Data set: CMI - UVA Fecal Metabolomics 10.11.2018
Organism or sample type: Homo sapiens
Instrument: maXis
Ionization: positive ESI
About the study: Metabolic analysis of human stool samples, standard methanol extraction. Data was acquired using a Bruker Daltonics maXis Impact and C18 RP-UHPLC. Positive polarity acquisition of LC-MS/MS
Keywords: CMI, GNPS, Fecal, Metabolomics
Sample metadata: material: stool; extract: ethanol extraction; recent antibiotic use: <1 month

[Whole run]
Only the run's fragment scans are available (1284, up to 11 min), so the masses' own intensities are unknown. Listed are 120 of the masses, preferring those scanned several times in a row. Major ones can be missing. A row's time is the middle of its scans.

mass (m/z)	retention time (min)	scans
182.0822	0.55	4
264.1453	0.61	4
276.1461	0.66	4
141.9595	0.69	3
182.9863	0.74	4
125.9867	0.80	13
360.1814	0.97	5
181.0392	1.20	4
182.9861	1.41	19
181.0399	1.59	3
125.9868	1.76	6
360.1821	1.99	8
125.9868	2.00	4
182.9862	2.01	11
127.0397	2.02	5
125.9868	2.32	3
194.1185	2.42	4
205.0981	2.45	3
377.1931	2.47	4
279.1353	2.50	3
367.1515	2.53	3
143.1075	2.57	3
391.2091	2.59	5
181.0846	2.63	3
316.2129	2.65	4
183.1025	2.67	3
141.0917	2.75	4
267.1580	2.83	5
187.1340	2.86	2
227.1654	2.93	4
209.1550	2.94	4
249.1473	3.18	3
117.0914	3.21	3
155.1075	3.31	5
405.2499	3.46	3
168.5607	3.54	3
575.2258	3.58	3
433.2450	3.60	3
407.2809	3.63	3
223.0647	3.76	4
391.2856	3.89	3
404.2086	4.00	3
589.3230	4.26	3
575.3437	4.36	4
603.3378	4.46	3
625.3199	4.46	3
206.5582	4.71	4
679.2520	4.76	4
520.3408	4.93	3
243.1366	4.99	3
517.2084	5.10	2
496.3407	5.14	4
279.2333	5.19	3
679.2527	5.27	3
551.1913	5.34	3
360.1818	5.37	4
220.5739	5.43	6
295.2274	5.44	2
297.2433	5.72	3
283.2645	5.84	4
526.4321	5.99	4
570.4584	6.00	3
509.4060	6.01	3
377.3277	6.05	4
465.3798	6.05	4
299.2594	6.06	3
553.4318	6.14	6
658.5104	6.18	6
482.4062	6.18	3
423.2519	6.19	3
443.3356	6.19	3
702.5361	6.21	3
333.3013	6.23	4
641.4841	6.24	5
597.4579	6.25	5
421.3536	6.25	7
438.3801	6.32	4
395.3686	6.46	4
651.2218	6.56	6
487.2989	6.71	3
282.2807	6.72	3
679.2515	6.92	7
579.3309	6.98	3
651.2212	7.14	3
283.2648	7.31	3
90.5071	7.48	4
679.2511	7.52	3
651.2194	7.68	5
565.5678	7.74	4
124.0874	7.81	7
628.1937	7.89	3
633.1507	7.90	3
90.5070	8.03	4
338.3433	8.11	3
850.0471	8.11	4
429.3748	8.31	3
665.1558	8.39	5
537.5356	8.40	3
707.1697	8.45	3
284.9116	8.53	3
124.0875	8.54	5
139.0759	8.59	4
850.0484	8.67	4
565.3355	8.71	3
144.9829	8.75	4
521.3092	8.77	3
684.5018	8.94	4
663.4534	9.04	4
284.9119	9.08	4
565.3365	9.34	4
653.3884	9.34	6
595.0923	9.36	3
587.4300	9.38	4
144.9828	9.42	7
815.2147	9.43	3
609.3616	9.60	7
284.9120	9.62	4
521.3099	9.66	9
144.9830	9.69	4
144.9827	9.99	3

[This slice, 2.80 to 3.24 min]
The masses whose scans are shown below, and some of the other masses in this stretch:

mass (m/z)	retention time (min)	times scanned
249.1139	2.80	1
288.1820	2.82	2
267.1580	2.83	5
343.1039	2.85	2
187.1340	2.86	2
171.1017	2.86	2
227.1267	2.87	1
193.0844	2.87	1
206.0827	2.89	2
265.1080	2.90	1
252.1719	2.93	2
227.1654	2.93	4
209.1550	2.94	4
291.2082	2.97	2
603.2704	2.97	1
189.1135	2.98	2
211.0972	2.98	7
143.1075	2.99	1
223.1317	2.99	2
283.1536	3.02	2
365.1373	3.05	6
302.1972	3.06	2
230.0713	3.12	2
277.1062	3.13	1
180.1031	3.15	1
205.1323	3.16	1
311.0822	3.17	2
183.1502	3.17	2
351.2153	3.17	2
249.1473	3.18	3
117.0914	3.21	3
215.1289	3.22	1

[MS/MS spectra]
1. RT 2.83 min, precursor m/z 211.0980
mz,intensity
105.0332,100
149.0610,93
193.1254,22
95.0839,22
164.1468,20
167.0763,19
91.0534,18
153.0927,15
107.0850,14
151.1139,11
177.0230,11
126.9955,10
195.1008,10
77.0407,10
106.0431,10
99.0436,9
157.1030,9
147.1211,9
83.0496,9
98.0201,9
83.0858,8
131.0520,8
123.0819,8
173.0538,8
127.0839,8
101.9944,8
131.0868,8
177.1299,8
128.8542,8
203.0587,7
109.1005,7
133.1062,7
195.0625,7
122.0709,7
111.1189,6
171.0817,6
Ion formula probably C11H15O4+. Confidence 0.59.
Fragment ions: m/z 83.0496 C5H7O+ (loss of C6H8O3) | m/z 83.0858 C6H11+ (loss of C5H4O4) | m/z 91.0534 C7H7+ (loss of C4H8O4) | m/z 99.0436 C5H7O2+ (loss of C6H8O2) | m/z 105.0332 C7H5O+ (loss of C4H10O3) | m/z 107.0850 C8H11+ (loss of C3H4O4) | m/z 109.1005 C8H13+ (loss of C3H2O4) | m/z 123.0819 C8H11O+ (loss of C3H4O3) | m/z 131.0868 C10H11+ (loss of CH4O4) | m/z 149.0610 C9H9O2+ (loss of C2H6O2) | m/z 153.0927 C9H13O2+ (loss of C2H2O2)
Chance of each structure for C11H14O4 [M+H]+: 2-(2-Hydroxyethoxy)ethyl benzoate, O=C(OCCOCCO)c1ccccc1 (0.37) | none of these (0.63)

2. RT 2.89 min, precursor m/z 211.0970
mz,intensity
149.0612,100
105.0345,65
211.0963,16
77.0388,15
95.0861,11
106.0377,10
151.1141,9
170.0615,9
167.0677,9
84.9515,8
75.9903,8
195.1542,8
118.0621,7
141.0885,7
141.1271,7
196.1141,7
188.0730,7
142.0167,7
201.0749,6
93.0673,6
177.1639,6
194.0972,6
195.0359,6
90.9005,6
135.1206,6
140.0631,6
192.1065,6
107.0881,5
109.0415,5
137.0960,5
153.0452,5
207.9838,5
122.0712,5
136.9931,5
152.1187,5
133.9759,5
Likely formula C11H14O4 ([M+H]+, ion C11H15O4+). Confidence 0.82.
Fragment ions: m/z 77.0388 C6H5+ (loss of C5H10O4) | m/z 95.0861 C7H11+ (loss of C4H4O4) | m/z 105.0345 C7H5O+ (loss of C4H10O3) | m/z 137.0960 C9H13O+ (loss of C2H2O3) | m/z 149.0612 C9H9O2+ (loss of C2H6O2) | m/z 211.0963 C11H15O4+ (precursor)
Chance of each structure for C11H14O4 [M+H]+: 2-(2-Hydroxyethoxy)ethyl benzoate, O=C(OCCOCCO)c1ccccc1 (0.17) | none of these (0.83)

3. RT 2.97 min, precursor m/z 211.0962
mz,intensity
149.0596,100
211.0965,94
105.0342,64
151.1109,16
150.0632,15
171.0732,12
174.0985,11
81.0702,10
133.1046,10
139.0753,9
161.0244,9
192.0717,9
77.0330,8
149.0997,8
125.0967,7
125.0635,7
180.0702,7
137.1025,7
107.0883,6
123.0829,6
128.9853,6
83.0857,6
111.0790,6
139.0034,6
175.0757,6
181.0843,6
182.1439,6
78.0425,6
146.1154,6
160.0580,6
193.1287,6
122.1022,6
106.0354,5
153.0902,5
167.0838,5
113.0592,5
Likely formula C11H14O4 ([M+H]+, ion C11H15O4+). Confidence 0.81.
Fragment ions: m/z 81.0702 C6H9+ (loss of C5H6O4) | m/z 83.0857 C6H11+ (loss of C5H4O4) | m/z 105.0342 C7H5O+ (loss of C4H10O3) | m/z 113.0592 C6H9O2+ (loss of C5H6O2) | m/z 125.0967 C8H13O+ (loss of C3H2O3) | m/z 139.0753 C8H11O2+ (loss of C3H4O2) | m/z 149.0596 C9H9O2+ (loss of C2H6O2) | m/z 175.0757 C11H11O2+ (loss of 2 H2O) | m/z 211.0965 C11H15O4+ (precursor)
Chance of each structure for C11H14O4 [M+H]+: 2-(2-Hydroxyethoxy)ethyl benzoate, O=C(OCCOCCO)c1ccccc1 (0.33) | none of these (0.67)

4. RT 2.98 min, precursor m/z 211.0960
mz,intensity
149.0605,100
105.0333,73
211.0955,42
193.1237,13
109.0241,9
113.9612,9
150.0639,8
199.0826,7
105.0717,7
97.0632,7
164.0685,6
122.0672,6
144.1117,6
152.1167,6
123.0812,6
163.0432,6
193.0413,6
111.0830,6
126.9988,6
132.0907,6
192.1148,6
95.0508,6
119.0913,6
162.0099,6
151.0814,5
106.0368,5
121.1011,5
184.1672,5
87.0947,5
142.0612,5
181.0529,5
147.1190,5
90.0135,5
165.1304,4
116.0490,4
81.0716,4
Ion formula probably C11H15O4+. Confidence 0.59.
Fragment ions: m/z 105.0333 C7H5O+ (loss of C4H10O3) | m/z 121.1011 C9H13+ (loss of C2H2O4) | m/z 123.0812 C8H11O+ (loss of C3H4O3) | m/z 149.0605 C9H9O2+ (loss of C2H6O2) | m/z 211.0955 C11H15O4+ (precursor)
Chance of each structure for C11H14O4 [M+H]+: 2-(2-Hydroxyethoxy)ethyl benzoate, O=C(OCCOCCO)c1ccccc1 (0.31) | 2-(methoxymethoxy)ethyl benzoate, COCOCCOC(=O)c1ccccc1 (0.05) | none of these (0.64)

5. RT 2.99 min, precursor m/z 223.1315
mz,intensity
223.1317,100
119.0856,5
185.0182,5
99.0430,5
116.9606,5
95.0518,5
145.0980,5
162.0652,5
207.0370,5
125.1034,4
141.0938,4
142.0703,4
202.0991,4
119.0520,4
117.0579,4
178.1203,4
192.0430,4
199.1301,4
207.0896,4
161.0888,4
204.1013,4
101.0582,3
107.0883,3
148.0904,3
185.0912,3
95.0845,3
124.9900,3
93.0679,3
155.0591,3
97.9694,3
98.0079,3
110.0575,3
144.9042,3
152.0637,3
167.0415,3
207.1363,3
Ion formula probably C13H19O3+. Possibly formed in the source.

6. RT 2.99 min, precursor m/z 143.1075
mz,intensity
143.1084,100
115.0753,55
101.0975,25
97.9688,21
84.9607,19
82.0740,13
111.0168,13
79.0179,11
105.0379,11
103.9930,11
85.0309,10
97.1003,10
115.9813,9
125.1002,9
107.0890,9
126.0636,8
Likely formula C8H14O2 ([M+H]+, ion C8H15O2+).

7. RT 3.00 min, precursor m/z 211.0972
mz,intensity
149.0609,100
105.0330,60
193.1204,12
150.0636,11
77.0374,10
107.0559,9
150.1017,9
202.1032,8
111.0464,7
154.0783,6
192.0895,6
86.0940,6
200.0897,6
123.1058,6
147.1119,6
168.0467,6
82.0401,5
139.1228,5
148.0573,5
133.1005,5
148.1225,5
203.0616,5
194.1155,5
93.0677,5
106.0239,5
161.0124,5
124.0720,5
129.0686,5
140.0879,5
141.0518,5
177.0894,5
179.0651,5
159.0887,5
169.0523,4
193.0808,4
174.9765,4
Likely formula C11H14O4 ([M+H]+, ion C11H15O4+). Confidence 0.81.
Fragment ions: m/z 105.0330 C7H5O+ (loss of C4H10O3) | m/z 133.1005 C10H13+ (loss of CH2O4) | m/z 149.0609 C9H9O2+ (loss of C2H6O2)
Chance of each structure for C11H14O4 [M+H]+: 2-(2-Hydroxyethoxy)ethyl benzoate, O=C(OCCOCCO)c1ccccc1 (0.31) | 2-(methoxymethoxy)ethyl benzoate, COCOCCOC(=O)c1ccccc1 (0.04) | none of these (0.65)

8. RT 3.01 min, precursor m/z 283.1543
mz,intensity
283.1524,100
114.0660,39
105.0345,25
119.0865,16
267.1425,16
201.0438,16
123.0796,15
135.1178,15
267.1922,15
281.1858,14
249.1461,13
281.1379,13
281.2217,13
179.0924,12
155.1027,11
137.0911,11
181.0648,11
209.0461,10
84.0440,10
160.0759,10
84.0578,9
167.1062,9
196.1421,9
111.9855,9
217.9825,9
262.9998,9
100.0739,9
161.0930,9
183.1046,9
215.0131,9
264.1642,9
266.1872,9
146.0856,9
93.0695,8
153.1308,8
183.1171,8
Small ions: 135.1178 C10H15+, 119.0865 C9H11+, 114.0660 C4H8N3O+.

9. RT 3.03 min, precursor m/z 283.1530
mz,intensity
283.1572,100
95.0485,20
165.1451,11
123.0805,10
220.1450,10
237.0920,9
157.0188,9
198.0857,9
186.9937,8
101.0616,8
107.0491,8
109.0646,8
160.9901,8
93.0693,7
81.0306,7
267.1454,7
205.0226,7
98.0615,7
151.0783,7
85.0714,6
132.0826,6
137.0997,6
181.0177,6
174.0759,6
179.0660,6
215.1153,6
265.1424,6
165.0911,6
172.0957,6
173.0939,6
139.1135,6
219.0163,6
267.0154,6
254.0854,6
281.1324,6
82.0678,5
Ion formula probably C15H23O5+. This scan alone may not settle the call.

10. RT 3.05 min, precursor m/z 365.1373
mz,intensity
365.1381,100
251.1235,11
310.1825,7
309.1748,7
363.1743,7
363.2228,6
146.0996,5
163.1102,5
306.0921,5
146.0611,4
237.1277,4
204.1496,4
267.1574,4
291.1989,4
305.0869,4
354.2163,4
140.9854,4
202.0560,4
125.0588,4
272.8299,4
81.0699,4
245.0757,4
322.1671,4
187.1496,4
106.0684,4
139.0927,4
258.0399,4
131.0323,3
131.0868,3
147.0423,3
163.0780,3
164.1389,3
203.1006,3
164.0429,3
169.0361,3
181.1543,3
Ion formula probably C20H22NaO5+. This ion alone may not settle the call.

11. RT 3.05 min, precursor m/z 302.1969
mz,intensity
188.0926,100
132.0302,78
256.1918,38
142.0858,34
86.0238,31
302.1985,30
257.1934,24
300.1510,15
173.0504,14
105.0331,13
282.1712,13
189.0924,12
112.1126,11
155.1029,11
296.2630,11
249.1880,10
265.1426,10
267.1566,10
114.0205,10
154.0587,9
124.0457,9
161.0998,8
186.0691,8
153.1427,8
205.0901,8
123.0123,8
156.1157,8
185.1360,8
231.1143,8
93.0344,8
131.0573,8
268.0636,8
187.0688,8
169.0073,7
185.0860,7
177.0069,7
Ion formula probably C15H28NO5+. Confidence 0.87.
Fragment ions: m/z 86.0238 C3H4NO2+ | m/z 93.0344 C6H5O+ | m/z 105.0331 C7H5O+ | m/z 112.1126 C7H14N+ (loss of C8H14O5) | m/z 132.0302 C4H6NO4+ (loss of C11H22O) | m/z 142.0858 C7H12NO2+ (loss of C8H16O3) | m/z 188.0926 C8H14NO4+ (loss of C7H14O) | m/z 189.0924 C12H13O2+ | m/z 256.1918 C14H26NO3+ (loss of CH2O2) | m/z 302.1985 C15H28NO5+ (precursor)

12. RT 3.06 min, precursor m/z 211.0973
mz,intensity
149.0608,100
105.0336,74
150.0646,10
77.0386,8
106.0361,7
Likely 2-(2-Hydroxyethoxy)ethyl benzoate, O=C(OCCOCCO)c1ccccc1 (C11H14O4, [M+H]+). Confidence 0.76. Likely class: Benzene and substituted derivatives.
Fragment ions: m/z 77.0386 C6H5+ phenyl | m/z 105.0336 C7H5O+ benzoyl | m/z 149.0608 C9H9O2+ (piece *CCOC(=O)c1ccccc1)
Chance of each structure for C11H14O4 [M+H]+: 2-(2-Hydroxyethoxy)ethyl benzoate, O=C(OCCOCCO)c1ccccc1 (0.76) | none of these (0.24)

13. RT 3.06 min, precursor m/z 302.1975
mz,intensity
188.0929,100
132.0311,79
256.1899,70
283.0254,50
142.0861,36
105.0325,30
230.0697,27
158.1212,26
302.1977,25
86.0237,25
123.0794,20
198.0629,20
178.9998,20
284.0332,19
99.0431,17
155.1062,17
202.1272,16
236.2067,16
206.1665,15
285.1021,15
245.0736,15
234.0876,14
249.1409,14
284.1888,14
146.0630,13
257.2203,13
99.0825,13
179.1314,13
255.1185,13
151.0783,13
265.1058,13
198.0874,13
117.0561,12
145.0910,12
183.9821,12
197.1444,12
Ion formula probably C15H28NO5+. Some main peaks are unassigned, so the spectrum may be mixed.

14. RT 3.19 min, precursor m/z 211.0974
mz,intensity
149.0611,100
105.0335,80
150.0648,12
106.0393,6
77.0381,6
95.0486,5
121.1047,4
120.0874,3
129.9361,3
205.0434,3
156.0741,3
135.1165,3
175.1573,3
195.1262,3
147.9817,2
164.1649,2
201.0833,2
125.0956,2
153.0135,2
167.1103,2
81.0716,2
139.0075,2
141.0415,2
Likely 2-(2-Hydroxyethoxy)ethyl benzoate, O=C(OCCOCCO)c1ccccc1 (C11H14O4, [M+H]+). Confidence 0.73. Likely class: Benzene and substituted derivatives.
Fragment ions: m/z 77.0381 C6H5+ phenyl | m/z 95.0486 C6H7O+ (loss of C5H8O3) | m/z 105.0335 C7H5O+ benzoyl | m/z 149.0611 C9H9O2+ (piece *CCOC(=O)c1ccccc1)
Chance of each structure for C11H14O4 [M+H]+: 2-(2-Hydroxyethoxy)ethyl benzoate, O=C(OCCOCCO)c1ccccc1 (0.73) | none of these (0.27)

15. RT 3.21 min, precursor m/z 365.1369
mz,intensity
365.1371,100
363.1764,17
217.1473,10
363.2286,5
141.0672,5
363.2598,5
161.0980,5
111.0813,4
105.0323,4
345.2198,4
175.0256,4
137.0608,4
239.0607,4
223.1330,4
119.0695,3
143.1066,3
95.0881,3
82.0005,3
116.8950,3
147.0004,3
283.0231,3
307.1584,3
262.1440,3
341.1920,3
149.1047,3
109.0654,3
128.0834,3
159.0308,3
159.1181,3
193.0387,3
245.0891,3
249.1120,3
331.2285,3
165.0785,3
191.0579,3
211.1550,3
Ion formula probably C20H22NaO5+. This scan alone may not settle the call.

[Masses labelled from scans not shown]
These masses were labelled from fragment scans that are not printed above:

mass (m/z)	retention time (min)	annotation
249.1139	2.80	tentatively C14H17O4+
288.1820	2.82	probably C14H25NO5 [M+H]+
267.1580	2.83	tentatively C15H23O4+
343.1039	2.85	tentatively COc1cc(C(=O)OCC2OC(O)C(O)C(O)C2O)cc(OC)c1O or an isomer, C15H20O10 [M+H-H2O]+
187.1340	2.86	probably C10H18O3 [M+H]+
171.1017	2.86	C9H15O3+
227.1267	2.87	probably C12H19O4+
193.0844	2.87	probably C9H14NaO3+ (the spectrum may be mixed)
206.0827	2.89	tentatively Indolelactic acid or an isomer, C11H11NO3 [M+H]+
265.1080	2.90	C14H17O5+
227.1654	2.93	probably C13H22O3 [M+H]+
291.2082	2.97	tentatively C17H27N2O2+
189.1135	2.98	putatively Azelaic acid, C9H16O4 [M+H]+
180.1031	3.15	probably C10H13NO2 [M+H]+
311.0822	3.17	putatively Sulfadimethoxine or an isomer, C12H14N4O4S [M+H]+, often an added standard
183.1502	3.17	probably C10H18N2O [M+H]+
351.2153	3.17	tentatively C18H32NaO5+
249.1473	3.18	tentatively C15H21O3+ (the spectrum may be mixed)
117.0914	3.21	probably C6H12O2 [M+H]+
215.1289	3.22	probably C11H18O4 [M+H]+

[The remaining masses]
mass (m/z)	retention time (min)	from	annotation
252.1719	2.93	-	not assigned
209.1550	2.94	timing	probably [M+H-H2O]+ of the molecule that gives 227.1654 (C13H22O3)
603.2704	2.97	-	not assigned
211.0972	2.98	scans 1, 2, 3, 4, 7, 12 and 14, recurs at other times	likely 2-(2-Hydroxyethoxy)ethyl benzoate, C11H14O4 [M+H]+, usually a lab contaminant (perhaps background, or a peak's tail)
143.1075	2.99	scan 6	probably C8H14O2 [M+H]+
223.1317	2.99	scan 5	tentatively C13H19O3+
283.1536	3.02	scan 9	tentatively C15H23O5+
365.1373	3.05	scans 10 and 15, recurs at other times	tentatively C20H22NaO5+ (perhaps background, or a peak's tail)
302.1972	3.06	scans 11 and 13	tentatively C15H28NO5+
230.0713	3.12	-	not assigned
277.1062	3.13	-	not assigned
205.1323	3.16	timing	probably [M+Na]+ of the molecule that gives 183.1502 (C10H18N2O)

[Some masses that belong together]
- At 2.93 min, 2 masses probably come from one molecule, C13H22O3: 227.1654 [M+H]+ and 209.1550 [M+H-H2O]+.
- At 3.17 min, 2 masses probably come from one molecule, C10H18N2O: 183.1502 [M+H]+ and 205.1323 [M+Na]+.